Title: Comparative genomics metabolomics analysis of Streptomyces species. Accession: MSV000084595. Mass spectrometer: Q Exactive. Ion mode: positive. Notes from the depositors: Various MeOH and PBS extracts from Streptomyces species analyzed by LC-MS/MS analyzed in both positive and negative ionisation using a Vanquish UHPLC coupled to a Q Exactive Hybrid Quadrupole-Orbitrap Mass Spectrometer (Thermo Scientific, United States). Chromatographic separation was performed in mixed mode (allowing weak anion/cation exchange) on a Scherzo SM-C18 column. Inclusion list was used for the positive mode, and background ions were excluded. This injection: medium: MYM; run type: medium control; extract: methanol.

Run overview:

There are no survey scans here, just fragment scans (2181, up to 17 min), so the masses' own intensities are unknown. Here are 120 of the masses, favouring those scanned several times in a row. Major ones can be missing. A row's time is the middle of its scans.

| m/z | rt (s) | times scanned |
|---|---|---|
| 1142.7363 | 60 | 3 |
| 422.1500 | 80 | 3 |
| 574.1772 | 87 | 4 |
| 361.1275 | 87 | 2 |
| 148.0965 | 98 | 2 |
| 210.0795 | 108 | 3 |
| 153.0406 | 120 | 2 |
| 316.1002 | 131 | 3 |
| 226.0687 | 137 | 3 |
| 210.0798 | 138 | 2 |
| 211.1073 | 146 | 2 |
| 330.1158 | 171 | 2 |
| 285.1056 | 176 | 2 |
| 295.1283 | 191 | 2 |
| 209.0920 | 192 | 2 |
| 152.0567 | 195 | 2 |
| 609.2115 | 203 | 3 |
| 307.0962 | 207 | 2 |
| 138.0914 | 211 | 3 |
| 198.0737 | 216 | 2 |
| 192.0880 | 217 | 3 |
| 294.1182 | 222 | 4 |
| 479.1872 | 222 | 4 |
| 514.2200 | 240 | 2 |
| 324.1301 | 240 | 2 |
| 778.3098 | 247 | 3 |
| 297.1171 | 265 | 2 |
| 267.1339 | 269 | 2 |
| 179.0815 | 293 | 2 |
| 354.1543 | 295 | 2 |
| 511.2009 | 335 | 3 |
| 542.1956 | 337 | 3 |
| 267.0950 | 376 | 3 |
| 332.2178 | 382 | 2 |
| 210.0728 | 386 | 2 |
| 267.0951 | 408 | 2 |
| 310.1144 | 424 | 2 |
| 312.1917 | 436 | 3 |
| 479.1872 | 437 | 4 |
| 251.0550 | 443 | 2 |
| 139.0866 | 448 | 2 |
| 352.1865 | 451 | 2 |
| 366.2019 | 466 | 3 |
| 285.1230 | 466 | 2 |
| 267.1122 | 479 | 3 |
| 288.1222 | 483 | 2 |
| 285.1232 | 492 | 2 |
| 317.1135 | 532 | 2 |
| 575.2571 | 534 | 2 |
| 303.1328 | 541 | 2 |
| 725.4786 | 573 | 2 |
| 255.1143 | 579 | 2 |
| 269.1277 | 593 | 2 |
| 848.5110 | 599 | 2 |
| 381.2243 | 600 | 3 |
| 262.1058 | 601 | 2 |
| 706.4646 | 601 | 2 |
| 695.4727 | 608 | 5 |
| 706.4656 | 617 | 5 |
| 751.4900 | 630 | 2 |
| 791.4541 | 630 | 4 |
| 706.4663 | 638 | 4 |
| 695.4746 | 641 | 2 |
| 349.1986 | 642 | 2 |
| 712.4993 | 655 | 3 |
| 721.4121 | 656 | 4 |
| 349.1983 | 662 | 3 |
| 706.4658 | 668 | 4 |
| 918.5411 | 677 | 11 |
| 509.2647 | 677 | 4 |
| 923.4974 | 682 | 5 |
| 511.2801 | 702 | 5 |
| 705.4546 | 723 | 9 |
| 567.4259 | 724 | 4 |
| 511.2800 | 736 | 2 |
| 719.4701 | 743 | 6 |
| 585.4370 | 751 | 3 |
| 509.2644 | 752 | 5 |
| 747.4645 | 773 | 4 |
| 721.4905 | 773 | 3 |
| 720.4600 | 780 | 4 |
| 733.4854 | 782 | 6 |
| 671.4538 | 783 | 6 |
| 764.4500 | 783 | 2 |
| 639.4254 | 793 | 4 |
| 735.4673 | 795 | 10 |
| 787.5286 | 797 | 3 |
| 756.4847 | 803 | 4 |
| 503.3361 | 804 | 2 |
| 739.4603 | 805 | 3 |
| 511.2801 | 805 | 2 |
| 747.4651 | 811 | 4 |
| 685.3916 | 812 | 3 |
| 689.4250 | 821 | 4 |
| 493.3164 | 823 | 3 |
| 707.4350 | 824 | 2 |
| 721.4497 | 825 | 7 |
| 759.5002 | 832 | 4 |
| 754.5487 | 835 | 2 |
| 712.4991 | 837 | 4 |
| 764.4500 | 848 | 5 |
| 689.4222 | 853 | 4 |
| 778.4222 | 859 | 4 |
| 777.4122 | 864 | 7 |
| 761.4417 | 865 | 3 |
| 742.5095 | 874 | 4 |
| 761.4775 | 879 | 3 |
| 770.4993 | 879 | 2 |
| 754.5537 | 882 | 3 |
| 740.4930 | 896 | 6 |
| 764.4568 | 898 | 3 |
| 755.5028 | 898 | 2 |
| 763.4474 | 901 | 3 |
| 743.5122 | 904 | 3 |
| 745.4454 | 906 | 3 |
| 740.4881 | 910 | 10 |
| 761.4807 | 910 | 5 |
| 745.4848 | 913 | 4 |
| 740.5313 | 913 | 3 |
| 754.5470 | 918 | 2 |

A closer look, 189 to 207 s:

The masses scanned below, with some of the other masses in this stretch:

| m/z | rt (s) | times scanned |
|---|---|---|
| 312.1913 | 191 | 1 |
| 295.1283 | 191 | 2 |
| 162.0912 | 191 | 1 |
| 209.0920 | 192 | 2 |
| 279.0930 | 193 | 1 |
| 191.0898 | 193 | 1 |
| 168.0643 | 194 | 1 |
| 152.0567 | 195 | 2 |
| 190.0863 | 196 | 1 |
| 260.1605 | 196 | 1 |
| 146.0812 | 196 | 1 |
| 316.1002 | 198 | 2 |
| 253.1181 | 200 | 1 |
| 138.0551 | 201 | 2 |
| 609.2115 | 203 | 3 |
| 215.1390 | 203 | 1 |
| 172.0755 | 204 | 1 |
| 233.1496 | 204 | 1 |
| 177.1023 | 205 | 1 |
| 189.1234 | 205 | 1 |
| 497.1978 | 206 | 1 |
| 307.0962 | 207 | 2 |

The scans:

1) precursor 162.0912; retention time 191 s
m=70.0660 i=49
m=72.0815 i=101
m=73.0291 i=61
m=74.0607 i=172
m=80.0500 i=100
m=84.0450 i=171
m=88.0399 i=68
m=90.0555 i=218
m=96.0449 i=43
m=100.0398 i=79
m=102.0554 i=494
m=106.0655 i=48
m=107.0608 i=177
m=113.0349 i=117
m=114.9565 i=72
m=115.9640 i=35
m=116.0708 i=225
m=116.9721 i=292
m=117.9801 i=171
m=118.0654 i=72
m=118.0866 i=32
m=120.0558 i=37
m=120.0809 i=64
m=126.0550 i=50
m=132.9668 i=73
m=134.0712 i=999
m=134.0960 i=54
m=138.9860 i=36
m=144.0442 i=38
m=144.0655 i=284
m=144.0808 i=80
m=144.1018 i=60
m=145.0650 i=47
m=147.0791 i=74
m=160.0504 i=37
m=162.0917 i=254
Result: Ion formula probably C10H12NO+.

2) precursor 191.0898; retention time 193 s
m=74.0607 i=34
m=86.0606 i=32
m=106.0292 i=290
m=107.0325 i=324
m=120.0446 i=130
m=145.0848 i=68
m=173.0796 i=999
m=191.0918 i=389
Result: The ion is C11H12NO2+. The selected precursor is its M+1 isotope peak.

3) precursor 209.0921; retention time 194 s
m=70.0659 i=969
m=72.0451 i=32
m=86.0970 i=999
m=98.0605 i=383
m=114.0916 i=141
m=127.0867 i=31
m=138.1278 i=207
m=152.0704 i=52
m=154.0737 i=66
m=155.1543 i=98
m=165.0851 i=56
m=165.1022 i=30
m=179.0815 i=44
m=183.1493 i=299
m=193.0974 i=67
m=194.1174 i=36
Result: Ion formula probably C10H13N2O3+.

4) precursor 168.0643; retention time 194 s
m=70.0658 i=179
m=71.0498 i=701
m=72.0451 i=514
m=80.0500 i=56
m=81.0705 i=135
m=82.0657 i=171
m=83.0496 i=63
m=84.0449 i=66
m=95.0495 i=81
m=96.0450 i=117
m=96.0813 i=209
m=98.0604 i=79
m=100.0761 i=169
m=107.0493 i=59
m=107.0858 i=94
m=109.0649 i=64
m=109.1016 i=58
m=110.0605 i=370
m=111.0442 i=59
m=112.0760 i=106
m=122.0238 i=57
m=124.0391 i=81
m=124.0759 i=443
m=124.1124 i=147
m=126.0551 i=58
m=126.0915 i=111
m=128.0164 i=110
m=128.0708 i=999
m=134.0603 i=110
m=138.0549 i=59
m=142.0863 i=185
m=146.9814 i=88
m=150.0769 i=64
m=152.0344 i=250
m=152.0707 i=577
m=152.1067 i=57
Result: Small ions: 152.0707 C8H10NO2+, 138.0549 C7H8NO2+, 128.0708 C6H10NO2+, 126.0551 C6H8NO2+, 124.0759 C7H10NO+, 124.0391 C6H6NO2+, 112.0760 C6H10NO+, 111.0442 C6H7O2+, 110.0605 C6H8NO+, 109.0649 C7H9O+, 107.0493 C7H7O+, 100.0761 C5H10NO+, 98.0604 C5H8NO+, 96.0813 C6H10N+, 96.0450 C5H6NO+, 95.0495 C6H7O+, 84.0449 C4H6NO+, 83.0496 C5H7O+, 82.0657 C5H8N+, 81.0705 C6H9+, 80.0500 C5H6N+. No confident formula. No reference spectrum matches.

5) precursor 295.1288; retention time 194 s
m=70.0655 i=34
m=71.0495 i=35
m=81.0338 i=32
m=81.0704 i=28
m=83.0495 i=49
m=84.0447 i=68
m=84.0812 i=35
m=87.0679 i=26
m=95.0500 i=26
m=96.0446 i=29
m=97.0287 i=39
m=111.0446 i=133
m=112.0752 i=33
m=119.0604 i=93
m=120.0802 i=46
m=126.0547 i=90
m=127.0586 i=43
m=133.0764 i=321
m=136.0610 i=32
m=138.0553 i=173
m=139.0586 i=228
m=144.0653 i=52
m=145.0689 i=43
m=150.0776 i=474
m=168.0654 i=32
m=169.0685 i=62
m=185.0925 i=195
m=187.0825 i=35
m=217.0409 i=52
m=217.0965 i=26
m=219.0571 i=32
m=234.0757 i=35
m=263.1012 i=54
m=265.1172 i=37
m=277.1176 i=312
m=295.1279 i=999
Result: Ion formula probably C14H19N2O5+. A better scan would help confirm this.

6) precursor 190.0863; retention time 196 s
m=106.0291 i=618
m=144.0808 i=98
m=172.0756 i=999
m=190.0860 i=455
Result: The ion is C11H12NO2+.
Peak assignments: m/z 106.0291 C6H4NO+ loss of C5H8O | m/z 144.0808 C10H10N+ loss of CH2O2 | m/z 172.0756 C11H10NO+ loss of H2O | m/z 190.0860 C11H12NO2+ (precursor)

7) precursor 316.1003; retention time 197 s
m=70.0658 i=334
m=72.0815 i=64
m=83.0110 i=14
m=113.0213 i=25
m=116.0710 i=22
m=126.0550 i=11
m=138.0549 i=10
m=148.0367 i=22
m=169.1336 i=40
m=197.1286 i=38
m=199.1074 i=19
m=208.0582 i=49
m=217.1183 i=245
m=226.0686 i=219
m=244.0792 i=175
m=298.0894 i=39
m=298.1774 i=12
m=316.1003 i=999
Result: Likely N-Acetylmuramic Acid, CC(=O)NC1C(O)OC(CO)C(O)C1OC(C)C(=O)O or a close isomer (C11H19NO8, [M+Na]+).
Peak assignments: m/z 70.0658 C4H8N+ | m/z 72.0815 C4H10N+ | m/z 83.0110 C2H4NaO2+ | m/z 113.0213 C3H6NaO3+ | m/z 116.0710 C5H10NO2+ | m/z 148.0367 C6H7NNaO2+ | m/z 208.0582 C8H11NNaO4+ | m/z 226.0686 C8H13NNaO5+ loss of C3H6O3 | m/z 244.0792 C8H15NNaO6+ loss of C3H4O2 | m/z 298.0894 C11H17NNaO7+ loss of H2O | m/z 316.1003 C11H19NNaO8+ (precursor)
Structure candidates for C11H19NO8 [M+Na]+, most likely first: N-Acetylmuramic Acid, CC(=O)NC1C(O)OC(CO)C(O)C1OC(C)C(=O)O 0.62 | CC(=O)NC1C(O)OC(CO)C(O)C1OC(=O)C(C)O 0.04 | 2-Acetamido-4-O-(1-carboxyethyl)-2-deoxyglucose, CC(=O)NC1C(O)OC(CO)C(OC(C)C(=O)O)C1O 0.04 | something else 0.30

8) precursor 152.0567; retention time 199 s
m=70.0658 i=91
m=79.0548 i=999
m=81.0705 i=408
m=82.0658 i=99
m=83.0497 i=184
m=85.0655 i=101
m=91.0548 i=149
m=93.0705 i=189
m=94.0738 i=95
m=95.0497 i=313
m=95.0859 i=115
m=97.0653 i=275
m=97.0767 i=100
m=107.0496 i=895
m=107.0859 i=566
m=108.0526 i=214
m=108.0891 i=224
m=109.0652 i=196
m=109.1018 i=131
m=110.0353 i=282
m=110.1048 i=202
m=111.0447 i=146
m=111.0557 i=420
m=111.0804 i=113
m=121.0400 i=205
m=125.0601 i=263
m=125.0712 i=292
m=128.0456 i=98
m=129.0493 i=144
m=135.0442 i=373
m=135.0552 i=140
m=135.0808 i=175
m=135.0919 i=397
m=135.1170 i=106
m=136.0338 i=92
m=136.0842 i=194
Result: Ion formula probably C5H6N5O+. Much of the strong signal is not assigned to this ion.

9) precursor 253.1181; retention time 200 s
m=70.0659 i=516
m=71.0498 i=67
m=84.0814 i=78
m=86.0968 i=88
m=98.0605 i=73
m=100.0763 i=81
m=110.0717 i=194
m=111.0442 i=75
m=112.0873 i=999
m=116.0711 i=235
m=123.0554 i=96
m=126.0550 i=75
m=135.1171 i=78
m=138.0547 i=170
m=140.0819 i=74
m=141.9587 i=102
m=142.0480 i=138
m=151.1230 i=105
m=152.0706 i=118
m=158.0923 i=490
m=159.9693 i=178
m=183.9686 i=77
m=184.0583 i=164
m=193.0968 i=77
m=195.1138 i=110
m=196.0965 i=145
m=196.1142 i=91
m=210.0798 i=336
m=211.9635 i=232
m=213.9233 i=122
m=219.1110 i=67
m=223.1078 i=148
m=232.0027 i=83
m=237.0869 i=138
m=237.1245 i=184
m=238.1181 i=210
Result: Ion formula probably C12H17N2O4+. Another ion of the same compound would help confirm this.

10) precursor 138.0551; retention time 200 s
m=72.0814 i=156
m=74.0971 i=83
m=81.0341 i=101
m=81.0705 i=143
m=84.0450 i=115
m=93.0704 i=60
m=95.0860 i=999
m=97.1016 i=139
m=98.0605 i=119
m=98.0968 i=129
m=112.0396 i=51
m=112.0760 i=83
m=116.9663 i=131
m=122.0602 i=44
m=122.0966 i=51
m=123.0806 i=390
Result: Ion formula probably C7H8NO2+. May be an in-source fragment. Much of the strong signal is not assigned to this ion.

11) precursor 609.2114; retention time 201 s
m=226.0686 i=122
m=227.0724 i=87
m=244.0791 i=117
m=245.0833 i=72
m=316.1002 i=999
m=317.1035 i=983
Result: Comes out with scan 7, and the two masses fit one molecule, C11H19NO8, as [M+Na]+ there and [2M+Na]+ here. That would make the ion C22H38N2NaO16+.
Peak assignments: m/z 226.0686 C8H13NNaO5+ | m/z 244.0791 C8H15NNaO6+ | m/z 316.1002 C11H19NNaO8+ | m/z 317.1035 C17H17O6+

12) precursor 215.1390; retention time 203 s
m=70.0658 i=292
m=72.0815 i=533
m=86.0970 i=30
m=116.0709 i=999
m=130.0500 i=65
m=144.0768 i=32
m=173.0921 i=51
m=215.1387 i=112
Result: Likely Valylproline, CC(C)C(N)C(=O)N1CCCC1C(=O)O or a close isomer (C10H18N2O3, [M+H]+).
Peak assignments: m/z 70.0658 C4H8N+ | m/z 72.0815 C4H10N+ | m/z 116.0709 C5H10NO2+ loss of C5H9NO | m/z 130.0500 C5H8NO3+ loss of C5H11N | m/z 173.0921 C7H13N2O3+ loss of C3H6 | m/z 215.1387 C10H19N2O3+ (precursor)

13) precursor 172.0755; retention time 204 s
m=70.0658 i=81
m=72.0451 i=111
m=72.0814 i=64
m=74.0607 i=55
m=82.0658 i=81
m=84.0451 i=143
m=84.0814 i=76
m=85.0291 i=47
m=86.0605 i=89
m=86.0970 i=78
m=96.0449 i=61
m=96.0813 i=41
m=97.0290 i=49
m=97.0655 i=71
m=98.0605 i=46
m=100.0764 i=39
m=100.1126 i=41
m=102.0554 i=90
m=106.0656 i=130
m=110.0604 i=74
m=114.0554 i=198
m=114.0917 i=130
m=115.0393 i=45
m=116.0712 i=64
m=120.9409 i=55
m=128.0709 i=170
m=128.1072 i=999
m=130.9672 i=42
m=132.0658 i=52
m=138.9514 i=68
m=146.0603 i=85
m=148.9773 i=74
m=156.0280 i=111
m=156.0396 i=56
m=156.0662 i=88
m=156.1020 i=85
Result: Ion formula probably C11H10NO+. May be an in-source fragment. Much of the strong signal is not assigned to this ion.

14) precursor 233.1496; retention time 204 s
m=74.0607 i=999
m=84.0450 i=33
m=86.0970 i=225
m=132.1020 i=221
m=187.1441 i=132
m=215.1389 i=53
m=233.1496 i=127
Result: Ion C10H21N2O4+, likely [M+H]+ of C10H20N2O4; structure open.
Peak assignments: m/z 74.0607 C3H8NO+ | m/z 86.0970 C5H12N+ | m/z 132.1020 C6H14NO2+ | m/z 187.1441 C9H19N2O2+ loss of CH2O2 | m/z 215.1389 C10H19N2O3+ loss of H2O | m/z 233.1496 C10H21N2O4+ (precursor)

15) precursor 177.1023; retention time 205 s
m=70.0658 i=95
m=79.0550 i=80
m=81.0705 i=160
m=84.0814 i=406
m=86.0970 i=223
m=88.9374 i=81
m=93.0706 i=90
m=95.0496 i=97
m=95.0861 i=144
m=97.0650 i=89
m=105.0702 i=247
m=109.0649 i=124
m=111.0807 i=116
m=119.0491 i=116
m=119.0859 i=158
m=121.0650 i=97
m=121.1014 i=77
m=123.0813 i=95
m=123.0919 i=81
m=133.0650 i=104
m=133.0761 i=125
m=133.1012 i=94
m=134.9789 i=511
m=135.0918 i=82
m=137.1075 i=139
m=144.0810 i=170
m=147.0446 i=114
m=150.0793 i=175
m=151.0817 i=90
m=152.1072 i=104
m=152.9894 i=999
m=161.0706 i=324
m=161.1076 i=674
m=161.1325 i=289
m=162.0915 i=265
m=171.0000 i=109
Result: Ion formula probably C10H13N2O+. A better scan would help confirm this.

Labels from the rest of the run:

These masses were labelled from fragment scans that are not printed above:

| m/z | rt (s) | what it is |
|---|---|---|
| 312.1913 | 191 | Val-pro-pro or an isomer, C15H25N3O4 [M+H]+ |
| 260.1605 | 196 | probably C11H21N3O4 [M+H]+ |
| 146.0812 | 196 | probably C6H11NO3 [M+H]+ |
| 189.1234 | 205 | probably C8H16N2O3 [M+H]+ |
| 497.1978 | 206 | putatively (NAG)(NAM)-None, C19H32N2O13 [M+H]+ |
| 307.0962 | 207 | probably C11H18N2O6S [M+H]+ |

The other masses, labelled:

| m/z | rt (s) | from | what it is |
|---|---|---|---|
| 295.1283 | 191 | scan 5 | tentatively C14H19N2O5+ |
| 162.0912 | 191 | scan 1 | tentatively C10H12NO+ |
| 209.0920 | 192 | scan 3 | tentatively C10H13N2O3+ |
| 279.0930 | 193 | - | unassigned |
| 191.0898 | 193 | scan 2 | perhaps an isotope peak of C11H12NO2+ |
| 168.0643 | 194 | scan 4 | unassigned |
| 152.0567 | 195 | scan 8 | tentatively C5H6N5O+ (the spectrum may be mixed) |
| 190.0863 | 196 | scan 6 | C11H12NO2+ |
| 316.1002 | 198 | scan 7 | likely N-Acetylmuramic Acid or an isomer, C11H19NO8 [M+Na]+ |
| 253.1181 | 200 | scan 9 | tentatively C12H17N2O4+ |
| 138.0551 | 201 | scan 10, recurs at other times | tentatively C7H8NO2+ (the spectrum may be mixed) (perhaps background, or a peak's tail) |
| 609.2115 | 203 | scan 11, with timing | probably [2M+Na]+ of the molecule that gives 316.1002 (likely N-Acetylmuramic Acid or an isomer) |
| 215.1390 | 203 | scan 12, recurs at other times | likely Valylproline or an isomer, C10H18N2O3 [M+H]+ (perhaps background, or a peak's tail) |
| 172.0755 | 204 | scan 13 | tentatively C11H10NO+ (the spectrum may be mixed) |
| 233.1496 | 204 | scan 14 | probably C10H20N2O4 [M+H]+ |
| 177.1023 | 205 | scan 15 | tentatively C10H13N2O+ |

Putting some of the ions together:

- At 198 s, 2 masses probably come from one molecule, likely N-Acetylmuramic Acid or an isomer (C11H19NO8): 316.1002 [M+Na]+ and 609.2115 [2M+Na]+.